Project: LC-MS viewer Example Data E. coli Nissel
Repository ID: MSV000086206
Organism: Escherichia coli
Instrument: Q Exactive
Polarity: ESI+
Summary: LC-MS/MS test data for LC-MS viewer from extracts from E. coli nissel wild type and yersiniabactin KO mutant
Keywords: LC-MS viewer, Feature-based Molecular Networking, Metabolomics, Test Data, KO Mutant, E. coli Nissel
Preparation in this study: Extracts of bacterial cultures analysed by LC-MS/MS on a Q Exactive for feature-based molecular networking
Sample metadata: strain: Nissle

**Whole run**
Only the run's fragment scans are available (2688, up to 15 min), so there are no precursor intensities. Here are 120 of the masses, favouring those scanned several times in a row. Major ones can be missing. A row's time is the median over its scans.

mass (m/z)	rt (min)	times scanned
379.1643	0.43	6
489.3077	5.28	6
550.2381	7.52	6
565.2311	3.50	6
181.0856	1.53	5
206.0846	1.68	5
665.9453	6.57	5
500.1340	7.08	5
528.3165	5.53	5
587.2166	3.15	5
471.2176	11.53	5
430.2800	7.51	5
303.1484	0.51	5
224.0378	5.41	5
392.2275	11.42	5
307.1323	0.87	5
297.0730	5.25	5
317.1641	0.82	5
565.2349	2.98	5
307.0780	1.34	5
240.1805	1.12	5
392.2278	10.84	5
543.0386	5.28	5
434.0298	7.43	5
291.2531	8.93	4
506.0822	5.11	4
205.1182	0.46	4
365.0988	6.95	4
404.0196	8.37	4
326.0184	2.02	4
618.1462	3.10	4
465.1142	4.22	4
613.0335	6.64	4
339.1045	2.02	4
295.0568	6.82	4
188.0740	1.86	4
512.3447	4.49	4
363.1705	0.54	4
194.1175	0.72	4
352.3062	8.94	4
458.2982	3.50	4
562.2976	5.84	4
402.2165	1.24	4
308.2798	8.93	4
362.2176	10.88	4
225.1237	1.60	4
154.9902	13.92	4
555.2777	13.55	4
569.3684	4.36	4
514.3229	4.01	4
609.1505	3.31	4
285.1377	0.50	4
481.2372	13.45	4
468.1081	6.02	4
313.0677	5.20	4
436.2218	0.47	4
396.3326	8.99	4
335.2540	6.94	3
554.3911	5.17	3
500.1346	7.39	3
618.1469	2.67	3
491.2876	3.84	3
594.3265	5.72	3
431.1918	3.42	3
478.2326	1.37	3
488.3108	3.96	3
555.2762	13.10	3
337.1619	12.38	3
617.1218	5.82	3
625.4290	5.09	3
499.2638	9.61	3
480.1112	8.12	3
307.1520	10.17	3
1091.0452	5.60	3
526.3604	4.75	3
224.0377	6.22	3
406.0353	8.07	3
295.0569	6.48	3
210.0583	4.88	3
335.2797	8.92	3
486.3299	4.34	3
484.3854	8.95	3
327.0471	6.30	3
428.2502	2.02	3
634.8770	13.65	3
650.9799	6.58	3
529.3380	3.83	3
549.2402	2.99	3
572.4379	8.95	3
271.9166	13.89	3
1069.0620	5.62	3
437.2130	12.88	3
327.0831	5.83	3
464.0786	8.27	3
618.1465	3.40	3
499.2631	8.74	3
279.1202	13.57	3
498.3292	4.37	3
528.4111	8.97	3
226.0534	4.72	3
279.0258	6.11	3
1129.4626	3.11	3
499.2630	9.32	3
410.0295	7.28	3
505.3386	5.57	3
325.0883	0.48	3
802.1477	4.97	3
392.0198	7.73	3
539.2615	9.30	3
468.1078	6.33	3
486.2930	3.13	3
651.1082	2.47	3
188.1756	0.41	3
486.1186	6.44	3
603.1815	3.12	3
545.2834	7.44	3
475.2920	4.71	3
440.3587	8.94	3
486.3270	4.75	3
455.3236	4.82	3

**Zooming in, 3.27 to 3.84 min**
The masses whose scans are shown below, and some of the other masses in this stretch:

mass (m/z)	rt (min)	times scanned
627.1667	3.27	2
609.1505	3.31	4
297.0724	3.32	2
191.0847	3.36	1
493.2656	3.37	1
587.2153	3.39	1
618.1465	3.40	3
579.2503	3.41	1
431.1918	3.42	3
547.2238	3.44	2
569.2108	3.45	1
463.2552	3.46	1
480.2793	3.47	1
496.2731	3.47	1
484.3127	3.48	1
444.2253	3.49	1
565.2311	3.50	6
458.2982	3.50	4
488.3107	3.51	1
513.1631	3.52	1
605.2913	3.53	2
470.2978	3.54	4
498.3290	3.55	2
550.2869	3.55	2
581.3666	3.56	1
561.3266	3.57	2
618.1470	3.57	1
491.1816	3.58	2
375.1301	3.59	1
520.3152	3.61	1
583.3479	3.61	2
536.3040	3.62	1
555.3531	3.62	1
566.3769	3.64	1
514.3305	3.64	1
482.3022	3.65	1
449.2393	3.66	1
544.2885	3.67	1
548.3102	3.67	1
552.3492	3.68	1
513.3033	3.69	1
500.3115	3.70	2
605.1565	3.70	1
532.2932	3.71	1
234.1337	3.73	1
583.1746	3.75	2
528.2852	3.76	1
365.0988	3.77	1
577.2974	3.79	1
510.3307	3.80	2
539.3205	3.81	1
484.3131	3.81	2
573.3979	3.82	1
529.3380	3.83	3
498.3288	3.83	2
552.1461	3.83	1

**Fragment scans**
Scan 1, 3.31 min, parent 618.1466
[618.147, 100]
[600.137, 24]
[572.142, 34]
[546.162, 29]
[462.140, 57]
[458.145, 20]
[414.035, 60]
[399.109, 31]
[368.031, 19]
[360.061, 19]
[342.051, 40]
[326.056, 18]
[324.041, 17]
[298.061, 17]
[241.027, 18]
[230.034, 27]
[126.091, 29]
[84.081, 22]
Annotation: Losses from the precursor: H2O to 600.137, CH2O2 to 572.142. Low-mass fragments fit 126.091 C7H12NO+, 84.081 C5H10N+. Commonly read as 84.081 (lysine or pipecolate immonium), though other structures fit. Candidate ion formulas, none certain: C20H34N3O15P2+ 0.34. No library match.

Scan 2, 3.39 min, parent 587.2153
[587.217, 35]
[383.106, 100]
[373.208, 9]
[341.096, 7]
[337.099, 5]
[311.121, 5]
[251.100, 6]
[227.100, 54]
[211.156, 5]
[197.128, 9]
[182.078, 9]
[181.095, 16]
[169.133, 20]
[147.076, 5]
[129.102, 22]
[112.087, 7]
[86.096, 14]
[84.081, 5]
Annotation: Likely Aerobactin, CC(=O)N(O)CCCCC(NC(=O)CC(O)(CC(=O)NC(CCCCN(O)C(C)=O)C(=O)O)C(=O)O)C(=O)O (C22H36N4O13, [M+Na]+).
Structure candidates for C22H36N4O13 [M+Na]+, most likely first: Aerobactin, CC(=O)N(O)CCCCC(NC(=O)CC(O)(CC(=O)NC(CCCCN(O)C(C)=O)C(=O)O)C(=O)O)C(=O)O (71%) | CC(=O)N(O)CCCCC(NC(=O)CC(O)(CC(=O)O)C(=O)NC(CCCCN(O)C(C)=O)C(=O)O)C(=O)O (in silico) (3%) | something else (26%)
Annotated peaks: 84.081 C5H10N+ | 86.096 C5H12N+ | 112.087 C5H10N3+ | 129.102 C6H13N2O+ | 147.076 C5H11N2O3+ | 169.133 C9H17N2O+ | 181.095 C7H14N2NaO2+ | 182.078 C7H13NNaO3+ | 197.128 C10H17N2O2+ | 211.156 C10H19N4O+ | 227.100 C8H16N2NaO4+ | 341.096 C12H18N2NaO8+ | 587.217 precursor

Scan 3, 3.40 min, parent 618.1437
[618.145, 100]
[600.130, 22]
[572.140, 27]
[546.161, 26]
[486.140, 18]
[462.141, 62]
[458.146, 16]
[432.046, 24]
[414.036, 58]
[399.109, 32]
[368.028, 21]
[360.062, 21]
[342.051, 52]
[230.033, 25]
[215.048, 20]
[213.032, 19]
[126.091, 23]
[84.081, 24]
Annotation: Losses from the precursor: CH2O2 to 572.140. Low-mass fragments fit 84.081 C5H10N+. Commonly read as 84.081 (lysine or pipecolate immonium), though other structures fit. No confident formula. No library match.

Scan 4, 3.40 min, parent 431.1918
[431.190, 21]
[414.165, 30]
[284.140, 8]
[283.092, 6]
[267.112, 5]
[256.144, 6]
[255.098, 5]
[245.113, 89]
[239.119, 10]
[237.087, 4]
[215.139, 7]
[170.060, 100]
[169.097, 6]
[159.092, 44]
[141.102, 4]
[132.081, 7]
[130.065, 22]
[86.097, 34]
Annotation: [M+H]+ of C21H26N4O6; a weak lead is NC(Cc1c[nH]c2ccccc12)C(=O)N1CCCC1C(=O)NC(CCC(=O)O)C(=O)O or something close to it.
Annotated peaks: 86.097 C5H12N+ | 130.065 C9H8N+ | 132.081 C9H10N+ | 141.102 C7H13N2O+ | 159.092 C10H11N2+ | 169.097 C8H13N2O2+ | 170.060 C11H8NO+ | 215.139 C10H19N2O3+ | 237.087 C11H13N2O4+ | 239.119 C15H15N2O+ | 245.113 C10H17N2O5+ | 255.098 C11H15N2O5+ | 256.144 C15H18N3O+ | 267.112 C16H15N2O2+ | 283.092 C12H15N2O6+ | 284.140 C16H18N3O2+ | 414.165 C21H24N3O6+ | 431.190 precursor

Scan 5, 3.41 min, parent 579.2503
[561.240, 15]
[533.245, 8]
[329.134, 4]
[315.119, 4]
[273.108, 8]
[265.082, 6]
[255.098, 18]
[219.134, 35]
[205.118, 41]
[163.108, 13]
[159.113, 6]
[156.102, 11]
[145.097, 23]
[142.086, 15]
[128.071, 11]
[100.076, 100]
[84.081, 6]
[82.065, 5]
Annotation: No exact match. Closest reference: Aerobactin, CC(=O)N(O)CCCCC(NC(=O)CC(O)(CC(=O)NC(CCCCN(O)C(C)=O)C(=O)O)C(=O)O)C(=O)O ([M+H]+ 565.2352), shifted by +14.0157 (+CH2). 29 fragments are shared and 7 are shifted. Likely C23H38N4O13, observed as [M+H]+. Suggests one more CH2 (methylated form or homolog). The link is tentative.
Annotated peaks: 82.065 C5H8N+ | 84.081 C5H10N+ | 100.076 C5H10NO+ | 128.071 C6H10NO2+ | 142.086 C7H12NO2+ | 145.097 C6H13N2O2+ | 156.102 C8H14NO2+ | 159.113 C7H15N2O2+ | 163.108 C6H15N2O3+ | 205.118 C8H17N2O4+ | 219.134 C9H19N2O4+ | 255.098 C11H15N2O5+ | 265.082 C12H13N2O5+ | 273.108 C11H17N2O6+ | 315.119 C13H19N2O7+ | 329.134 C14H21N2O7+ | 533.245 C22H37N4O11+ | 561.240 C23H37N4O12+

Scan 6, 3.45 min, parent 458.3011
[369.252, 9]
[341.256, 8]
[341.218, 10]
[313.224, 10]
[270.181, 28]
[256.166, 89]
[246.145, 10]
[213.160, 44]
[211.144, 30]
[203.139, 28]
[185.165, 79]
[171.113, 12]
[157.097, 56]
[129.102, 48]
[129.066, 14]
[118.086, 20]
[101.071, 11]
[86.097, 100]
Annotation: Candidate ion formulas, none certain: C26H40N3O4+ 0.77. The first would be C26H39N3O4 as [M+H]+. Assuming C26H40N3O4+: fragment formulas: 369.252 C23H33N2O2+, 270.181 C13H24N3O3+, 256.166 C12H22N3O3+, 246.145 C10H20N3O4+, 213.160 C11H21N2O2+, 211.144 C11H19N2O2+, 203.139 C9H19N2O3+, 185.165 C10H21N2O+, 171.113 C8H15N2O2+, 157.097 C7H13N2O2+, 129.102 C6H13N2O+, 129.066 C5H9N2O2+, 118.086 C5H12NO2+, 101.071 C4H9N2O+, 86.097 C5H12N+. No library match.

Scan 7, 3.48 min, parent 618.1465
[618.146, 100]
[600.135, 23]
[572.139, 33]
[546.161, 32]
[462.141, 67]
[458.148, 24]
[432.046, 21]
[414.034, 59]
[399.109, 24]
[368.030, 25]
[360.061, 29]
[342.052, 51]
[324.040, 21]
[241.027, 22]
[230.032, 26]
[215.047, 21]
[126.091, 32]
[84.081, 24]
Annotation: Losses from the precursor: H2O to 600.135, CH2O2 to 572.139. Low-mass fragments fit 126.091 C7H12NO+, 84.081 C5H10N+. Commonly read as 84.081 (lysine or pipecolate immonium), though other structures fit. Candidate ion formulas, none certain: C20H34N3O15P2+ 0.27. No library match.

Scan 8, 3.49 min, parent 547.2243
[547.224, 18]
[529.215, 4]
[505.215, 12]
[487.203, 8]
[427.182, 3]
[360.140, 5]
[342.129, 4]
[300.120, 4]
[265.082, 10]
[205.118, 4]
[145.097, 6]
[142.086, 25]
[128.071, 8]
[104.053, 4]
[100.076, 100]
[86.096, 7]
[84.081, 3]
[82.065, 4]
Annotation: The ion is C22H35N4O12+.
Annotated peaks: 86.096 C5H12N+ | 100.076 C5H10NO+ | 128.071 C6H10NO2+ | 142.086 C7H12NO2+ | 145.097 C6H13N2O2+ | 205.118 C8H17N2O4+ | 265.082 C12H13N2O5+ | 300.120 C12H18N3O6+ | 360.140 C14H22N3O8+ | 487.203 C20H31N4O10+ | 505.215 C20H33N4O11+ | 529.215 C22H33N4O11+ | 547.224 precursor

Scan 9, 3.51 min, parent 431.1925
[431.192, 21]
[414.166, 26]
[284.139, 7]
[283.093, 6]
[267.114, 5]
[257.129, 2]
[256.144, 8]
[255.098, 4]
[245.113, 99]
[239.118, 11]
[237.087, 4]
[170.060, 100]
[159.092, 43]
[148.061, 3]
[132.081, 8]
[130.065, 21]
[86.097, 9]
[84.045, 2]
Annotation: [M+H]+ of C21H26N4O6; a weak lead is NC(Cc1c[nH]c2ccccc12)C(=O)N1CCCC1C(=O)NC(CCC(=O)O)C(=O)O or something close to it.
Annotated peaks: 86.097 C5H12N+ | 130.065 C9H8N+ | 132.081 C9H10N+ | 159.092 C10H11N2+ | 170.060 C11H8NO+ | 237.087 C11H13N2O4+ | 239.118 C15H15N2O+ | 245.113 C10H17N2O5+ | 256.144 C15H18N3O+ | 267.114 C16H15N2O2+ | 283.093 C12H15N2O6+ | 284.139 C16H18N3O2+ | 414.166 C21H24N3O6+ | 431.192 precursor

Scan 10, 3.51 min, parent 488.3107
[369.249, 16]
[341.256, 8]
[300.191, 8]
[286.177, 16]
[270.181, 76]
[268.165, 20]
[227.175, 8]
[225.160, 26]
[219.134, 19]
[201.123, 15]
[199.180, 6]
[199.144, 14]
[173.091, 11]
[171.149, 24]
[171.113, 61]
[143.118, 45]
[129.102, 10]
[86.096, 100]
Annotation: Low-mass fragments fit 173.091 C7H13N2O3+, 171.149 C9H19N2O+, 171.113 C8H15N2O2+, 143.118 C7H15N2O+, 86.096 C5H12N+. Commonly read as 86.096 (leucine or isoleucine immonium), though other structures fit. No confident formula. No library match.

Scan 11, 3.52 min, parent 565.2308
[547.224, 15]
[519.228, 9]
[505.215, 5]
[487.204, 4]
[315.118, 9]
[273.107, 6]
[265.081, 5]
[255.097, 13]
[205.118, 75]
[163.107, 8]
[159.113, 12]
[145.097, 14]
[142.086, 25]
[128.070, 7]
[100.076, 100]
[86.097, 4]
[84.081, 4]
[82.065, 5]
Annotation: Low-mass fragments fit 163.107 C6H15N2O3+, 159.113 C7H15N2O2+, 145.097 C6H13N2O2+, 142.086 C7H12NO2+, 100.076 C5H10NO+, 82.065 C5H8N+. No confident formula. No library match.

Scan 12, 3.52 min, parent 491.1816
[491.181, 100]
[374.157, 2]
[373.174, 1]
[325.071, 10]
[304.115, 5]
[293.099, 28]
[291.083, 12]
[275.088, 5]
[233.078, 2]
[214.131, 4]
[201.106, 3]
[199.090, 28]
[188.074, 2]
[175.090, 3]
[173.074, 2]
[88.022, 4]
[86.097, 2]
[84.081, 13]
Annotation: Low-mass fragments fit 86.097 C5H12N+, 84.081 C5H10N+. Commonly read as 84.081 (lysine or pipecolate immonium), though other structures fit. Candidate ion formulas, none certain: C19H31N4O9S+ 0.14. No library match.

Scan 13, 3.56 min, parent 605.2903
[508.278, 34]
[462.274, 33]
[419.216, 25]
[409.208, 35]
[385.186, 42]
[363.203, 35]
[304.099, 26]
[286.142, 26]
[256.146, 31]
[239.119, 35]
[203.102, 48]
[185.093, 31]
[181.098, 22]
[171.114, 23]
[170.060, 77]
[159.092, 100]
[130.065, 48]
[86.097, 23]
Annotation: Likely formula C28H40N6O9 ([M+H]+, ion C28H41N6O9+).
Structure candidates for C28H40N6O9 [M+H]+, most likely first: CC(O)C(NC(=O)C(NC(=O)C(NC(=O)C1CCCN1C(=O)C(N)Cc1c[nH]c2ccccc12)C(C)O)C(C)O)C(=O)O (in silico) (21%) | something else (79%)
Annotated peaks: 86.097 C5H12N+ | 130.065 C9H8N+ | 159.092 C10H11N2+ | 170.060 C11H8NO+ | 171.114 C8H15N2O2+ | 181.098 C9H13N2O2+ | 203.102 C8H15N2O4+ | 256.146 C17H20O2+• | 409.208 C19H29N4O6+ | 508.278 C24H38N5O7+

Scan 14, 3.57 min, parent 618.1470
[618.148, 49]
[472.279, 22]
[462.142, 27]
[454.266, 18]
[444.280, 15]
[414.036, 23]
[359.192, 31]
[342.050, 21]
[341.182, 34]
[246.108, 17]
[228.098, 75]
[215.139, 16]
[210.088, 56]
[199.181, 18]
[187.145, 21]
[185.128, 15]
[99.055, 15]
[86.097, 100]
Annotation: Candidate ion formulas, none certain: C20H34N3O15P2+ 0.72. The first would be C20H33N3O15P2 as [M+H]+. Assuming C20H34N3O15P2+: fragments: 414.036 C12H18NO11P2+, 341.182 C14H29O9+, 246.108 C9H16N3O5+, 228.098 C9H14N3O4+, 215.139 C10H19N2O3+, 210.088 C9H12N3O3+, 199.181 C11H23N2O+, 187.145 C9H19N2O2+, 185.128 C9H17N2O2+, 99.055 C4H7N2O+, 86.097 C5H12N+. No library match.

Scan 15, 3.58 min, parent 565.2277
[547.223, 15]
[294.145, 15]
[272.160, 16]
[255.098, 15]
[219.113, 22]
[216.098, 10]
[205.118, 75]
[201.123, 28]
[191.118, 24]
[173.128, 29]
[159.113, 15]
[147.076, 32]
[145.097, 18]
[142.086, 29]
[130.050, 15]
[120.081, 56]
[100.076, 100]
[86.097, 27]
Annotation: Low-mass fragments fit 147.076 C5H11N2O3+, 145.097 C6H13N2O2+, 142.086 C7H12NO2+, 130.050 C5H8NO3+, 120.081 C8H10N+, 100.076 C5H10NO+, 86.097 C5H12N+. Commonly read as 120.081 (phenylalanine immonium), 86.097 (leucine or isoleucine immonium), though other structures fit. No confident formula. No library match.

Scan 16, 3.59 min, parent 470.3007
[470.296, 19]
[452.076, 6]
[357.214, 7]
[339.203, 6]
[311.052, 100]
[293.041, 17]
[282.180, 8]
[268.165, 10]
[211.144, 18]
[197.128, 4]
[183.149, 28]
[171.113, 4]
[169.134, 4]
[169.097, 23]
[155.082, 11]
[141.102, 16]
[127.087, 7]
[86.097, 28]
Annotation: Low-mass fragments fit 155.082 C7H11N2O2+, 141.102 C7H13N2O+, 127.087 C6H11N2O+, 86.097 C5H12N+. Commonly read as 86.097 (leucine or isoleucine immonium), though other structures fit. No confident formula. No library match.

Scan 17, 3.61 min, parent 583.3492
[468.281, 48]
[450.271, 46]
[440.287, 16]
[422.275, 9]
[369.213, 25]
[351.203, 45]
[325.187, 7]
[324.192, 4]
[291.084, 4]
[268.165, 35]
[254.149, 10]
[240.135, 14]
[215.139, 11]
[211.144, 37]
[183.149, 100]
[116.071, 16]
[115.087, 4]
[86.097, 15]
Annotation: Low-mass fragments fit 116.071 C5H10NO2+, 86.097 C5H12N+. Commonly read as 86.097 (leucine or isoleucine immonium), though other structures fit. No confident formula. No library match.

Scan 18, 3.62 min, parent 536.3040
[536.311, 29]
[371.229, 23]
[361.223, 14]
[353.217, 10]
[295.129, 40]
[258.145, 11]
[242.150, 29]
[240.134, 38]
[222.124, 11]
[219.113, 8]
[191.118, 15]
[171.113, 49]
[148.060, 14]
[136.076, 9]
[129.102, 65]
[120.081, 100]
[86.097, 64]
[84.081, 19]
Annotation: Low-mass fragments fit 171.113 C8H15N2O2+, 129.102 C6H13N2O+, 120.081 C8H10N+, 86.097 C5H12N+, 84.081 C5H10N+. Commonly read as 120.081 (phenylalanine immonium), 86.097 (leucine or isoleucine immonium), 84.081 (lysine or pipecolate immonium), though other structures fit. No confident formula. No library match.

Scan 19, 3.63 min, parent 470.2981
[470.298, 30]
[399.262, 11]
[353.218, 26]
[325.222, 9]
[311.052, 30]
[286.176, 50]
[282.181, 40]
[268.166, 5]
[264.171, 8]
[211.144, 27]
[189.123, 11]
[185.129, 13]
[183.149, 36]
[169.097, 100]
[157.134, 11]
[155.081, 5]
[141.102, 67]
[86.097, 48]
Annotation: Likely formula C22H39N5O6 ([M+H]+, ion C22H40N5O6+).
Annotated peaks: 86.097 C5H12N+ | 141.102 C7H13N2O+ | 155.081 C7H11N2O2+ | 157.134 C8H17N2O+ | 169.097 C8H13N2O2+ | 183.149 C10H19N2O+ | 185.129 C9H17N2O2+ | 189.123 C8H17N2O3+ | 211.144 C11H19N2O2+ | 264.171 C14H22N3O2+ | 268.166 C13H22N3O3+ | 282.181 C14H24N3O3+ | 286.176 C13H24N3O4+ | 325.222 C16H29N4O3+ | 353.218 C17H29N4O4+ | 470.298 precursor

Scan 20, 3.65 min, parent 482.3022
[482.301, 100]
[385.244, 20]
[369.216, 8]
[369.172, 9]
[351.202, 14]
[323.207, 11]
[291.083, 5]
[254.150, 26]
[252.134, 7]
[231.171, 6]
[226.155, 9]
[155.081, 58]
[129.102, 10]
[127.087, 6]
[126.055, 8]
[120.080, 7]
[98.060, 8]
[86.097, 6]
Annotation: Low-mass fragments fit 155.081 C7H11N2O2+, 127.087 C6H11N2O+, 120.080 C8H10N+, 98.060 C5H8NO+, 86.097 C5H12N+. No confident formula. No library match.

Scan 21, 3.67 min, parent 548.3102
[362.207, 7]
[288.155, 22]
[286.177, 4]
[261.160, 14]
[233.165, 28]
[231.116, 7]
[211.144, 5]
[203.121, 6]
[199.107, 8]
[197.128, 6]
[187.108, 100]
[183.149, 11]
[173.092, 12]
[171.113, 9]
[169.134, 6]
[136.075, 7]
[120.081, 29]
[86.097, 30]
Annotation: Low-mass fragments fit 171.113 C8H15N2O2+, 169.134 C9H17N2O+, 120.081 C8H10N+, 86.097 C5H12N+. Commonly read as 120.081 (phenylalanine immonium), 86.097 (leucine or isoleucine immonium), though other structures fit. No confident formula. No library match.

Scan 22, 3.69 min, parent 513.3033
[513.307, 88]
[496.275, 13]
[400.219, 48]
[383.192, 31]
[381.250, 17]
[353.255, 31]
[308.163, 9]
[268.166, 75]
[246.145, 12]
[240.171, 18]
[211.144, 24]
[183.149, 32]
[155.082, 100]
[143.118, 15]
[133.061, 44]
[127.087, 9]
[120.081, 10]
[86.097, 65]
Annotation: Candidate ion formulas, none certain: C23H41N6O7+ 0.62; C22H45N2O11+ 0.33. The first would be C23H40N6O7 as [M+H]+. Assuming C23H41N6O7+: assigned product ions: 496.275 C23H38N5O7+, 400.219 C17H30N5O6+, 383.192 C17H27N4O6+, 381.250 C19H33N4O4+, 268.166 C13H22N3O3+, 246.145 C10H20N3O4+, 240.171 C12H22N3O2+, 211.144 C11H19N2O2+, 183.149 C10H19N2O+, 155.082 C7H11N2O2+, 143.118 C7H15N2O+, 133.061 C4H9N2O3+, 127.087 C6H11N2O+, 120.081 C8H10N+, 86.097 C5H12N+. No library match.

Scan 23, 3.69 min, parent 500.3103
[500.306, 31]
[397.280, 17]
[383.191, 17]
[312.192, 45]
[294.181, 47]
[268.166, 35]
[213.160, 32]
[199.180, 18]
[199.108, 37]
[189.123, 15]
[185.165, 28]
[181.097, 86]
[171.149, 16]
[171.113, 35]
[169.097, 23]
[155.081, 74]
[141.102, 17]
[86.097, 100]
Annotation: Likely formula C23H41N5O7 ([M+H]+, ion C23H42N5O7+). This scan alone may not settle the call.
Annotated peaks: 86.097 C5H12N+ | 141.102 C7H13N2O+ | 155.081 C7H11N2O2+ | 169.097 C8H13N2O2+ | 171.113 C8H15N2O2+ | 171.149 C9H19N2O+ | 181.097 C9H13N2O2+ | 185.165 C10H21N2O+ | 189.123 C8H17N2O3+ | 199.108 C9H15N2O3+ | 199.180 C11H23N2O+ | 213.160 C11H21N2O2+ | 268.166 C13H22N3O3+ | 294.181 C15H24N3O3+ | 312.192 C15H26N3O4+ | 383.191 C17H27N4O6+ | 397.280 C20H37N4O4+ | 500.306 precursor

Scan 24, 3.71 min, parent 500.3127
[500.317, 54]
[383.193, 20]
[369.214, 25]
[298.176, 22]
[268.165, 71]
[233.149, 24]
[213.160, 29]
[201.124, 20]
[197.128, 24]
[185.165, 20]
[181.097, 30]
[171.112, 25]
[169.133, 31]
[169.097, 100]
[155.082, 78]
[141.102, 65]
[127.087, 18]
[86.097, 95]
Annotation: Candidate ion formulas, none certain: C28H42N3O5+ 0.76. The first would be C28H41N3O5 as [M+H]+. Assuming C28H42N3O5+: peaks explained: 298.176 C14H24N3O4+, 268.165 C13H22N3O3+, 233.149 C10H21N2O4+, 213.160 C11H21N2O2+, 201.124 C9H17N2O3+, 197.128 C10H17N2O2+, 185.165 C10H21N2O+, 181.097 C9H13N2O2+, 171.112 C8H15N2O2+, 169.133 C9H17N2O+, 169.097 C8H13N2O2+, 155.082 C7H11N2O2+, 141.102 C7H13N2O+, 127.087 C6H11N2O+, 86.097 C5H12N+. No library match.

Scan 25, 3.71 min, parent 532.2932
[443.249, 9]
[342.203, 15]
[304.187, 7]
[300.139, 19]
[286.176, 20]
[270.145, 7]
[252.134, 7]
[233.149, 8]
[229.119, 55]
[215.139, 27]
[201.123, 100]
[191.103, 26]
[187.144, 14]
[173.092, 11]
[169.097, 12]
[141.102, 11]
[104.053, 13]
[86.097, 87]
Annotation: Low-mass fragments fit 173.092 C7H13N2O3+, 169.097 C8H13N2O2+, 141.102 C7H13N2O+, 86.097 C5H12N+. Commonly read as 86.097 (leucine or isoleucine immonium), though other structures fit. No confident formula. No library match.

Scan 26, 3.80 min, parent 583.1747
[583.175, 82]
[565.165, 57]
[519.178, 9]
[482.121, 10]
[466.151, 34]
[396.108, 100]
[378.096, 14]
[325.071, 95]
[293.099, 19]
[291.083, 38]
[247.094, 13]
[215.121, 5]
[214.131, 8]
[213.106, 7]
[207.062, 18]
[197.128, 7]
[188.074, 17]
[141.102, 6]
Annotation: Losses from the precursor: H2O to 565.165. Low-mass fragments fit 141.102 C7H13N2O+. Candidate ion formulas, none certain: C29H31N2O9S+ 0.49. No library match.

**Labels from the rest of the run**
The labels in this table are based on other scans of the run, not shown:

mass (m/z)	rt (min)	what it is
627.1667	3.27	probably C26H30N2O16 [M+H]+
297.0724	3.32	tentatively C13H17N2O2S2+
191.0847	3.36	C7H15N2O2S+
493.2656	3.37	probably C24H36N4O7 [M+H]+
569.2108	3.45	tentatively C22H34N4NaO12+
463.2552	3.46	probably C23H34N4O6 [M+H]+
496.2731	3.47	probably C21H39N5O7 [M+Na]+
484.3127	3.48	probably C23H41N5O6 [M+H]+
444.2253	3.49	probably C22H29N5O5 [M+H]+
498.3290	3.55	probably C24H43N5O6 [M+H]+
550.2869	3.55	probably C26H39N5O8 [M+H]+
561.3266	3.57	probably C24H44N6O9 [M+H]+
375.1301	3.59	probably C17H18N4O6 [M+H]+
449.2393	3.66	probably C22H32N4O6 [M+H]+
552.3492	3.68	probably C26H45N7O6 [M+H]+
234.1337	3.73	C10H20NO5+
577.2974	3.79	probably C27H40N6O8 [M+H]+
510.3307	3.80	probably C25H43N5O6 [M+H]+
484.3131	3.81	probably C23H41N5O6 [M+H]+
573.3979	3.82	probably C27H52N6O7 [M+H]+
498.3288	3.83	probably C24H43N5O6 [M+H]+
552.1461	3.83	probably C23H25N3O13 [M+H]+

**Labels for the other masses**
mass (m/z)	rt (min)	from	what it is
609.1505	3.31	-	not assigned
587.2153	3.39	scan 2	likely Aerobactin, C22H36N4O13 [M+Na]+
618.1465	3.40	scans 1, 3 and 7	not assigned
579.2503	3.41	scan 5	probably C23H38N4O13 [M+H]+
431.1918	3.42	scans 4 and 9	tentatively NC(Cc1c[nH]c2ccccc12)C(=O)N1CCCC1C(=O)NC(CCC(=O)O)C(=O)O or an isomer, C21H26N4O6 [M+H]+
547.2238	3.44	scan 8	C22H35N4O12+
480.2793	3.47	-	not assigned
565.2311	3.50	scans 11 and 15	not assigned
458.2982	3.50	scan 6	not assigned
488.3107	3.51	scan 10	not assigned
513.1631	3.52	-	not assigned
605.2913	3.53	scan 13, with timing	probably C28H40N6O9 [M+H]+, though it may just be [M+2Na-H]+ of the molecule that gives 561.3266 (C24H44N6O9)
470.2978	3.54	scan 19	probably C22H39N5O6 [M+H]+
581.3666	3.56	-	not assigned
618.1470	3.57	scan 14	not assigned
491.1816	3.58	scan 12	not assigned
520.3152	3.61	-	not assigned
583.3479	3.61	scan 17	not assigned
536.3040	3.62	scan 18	not assigned
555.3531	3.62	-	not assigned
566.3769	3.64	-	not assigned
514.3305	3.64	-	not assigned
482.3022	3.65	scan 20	not assigned
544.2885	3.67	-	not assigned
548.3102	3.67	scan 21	not assigned
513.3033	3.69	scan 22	not assigned
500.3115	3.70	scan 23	probably C23H41N5O7 [M+H]+
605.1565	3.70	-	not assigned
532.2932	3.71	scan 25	not assigned
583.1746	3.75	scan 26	not assigned
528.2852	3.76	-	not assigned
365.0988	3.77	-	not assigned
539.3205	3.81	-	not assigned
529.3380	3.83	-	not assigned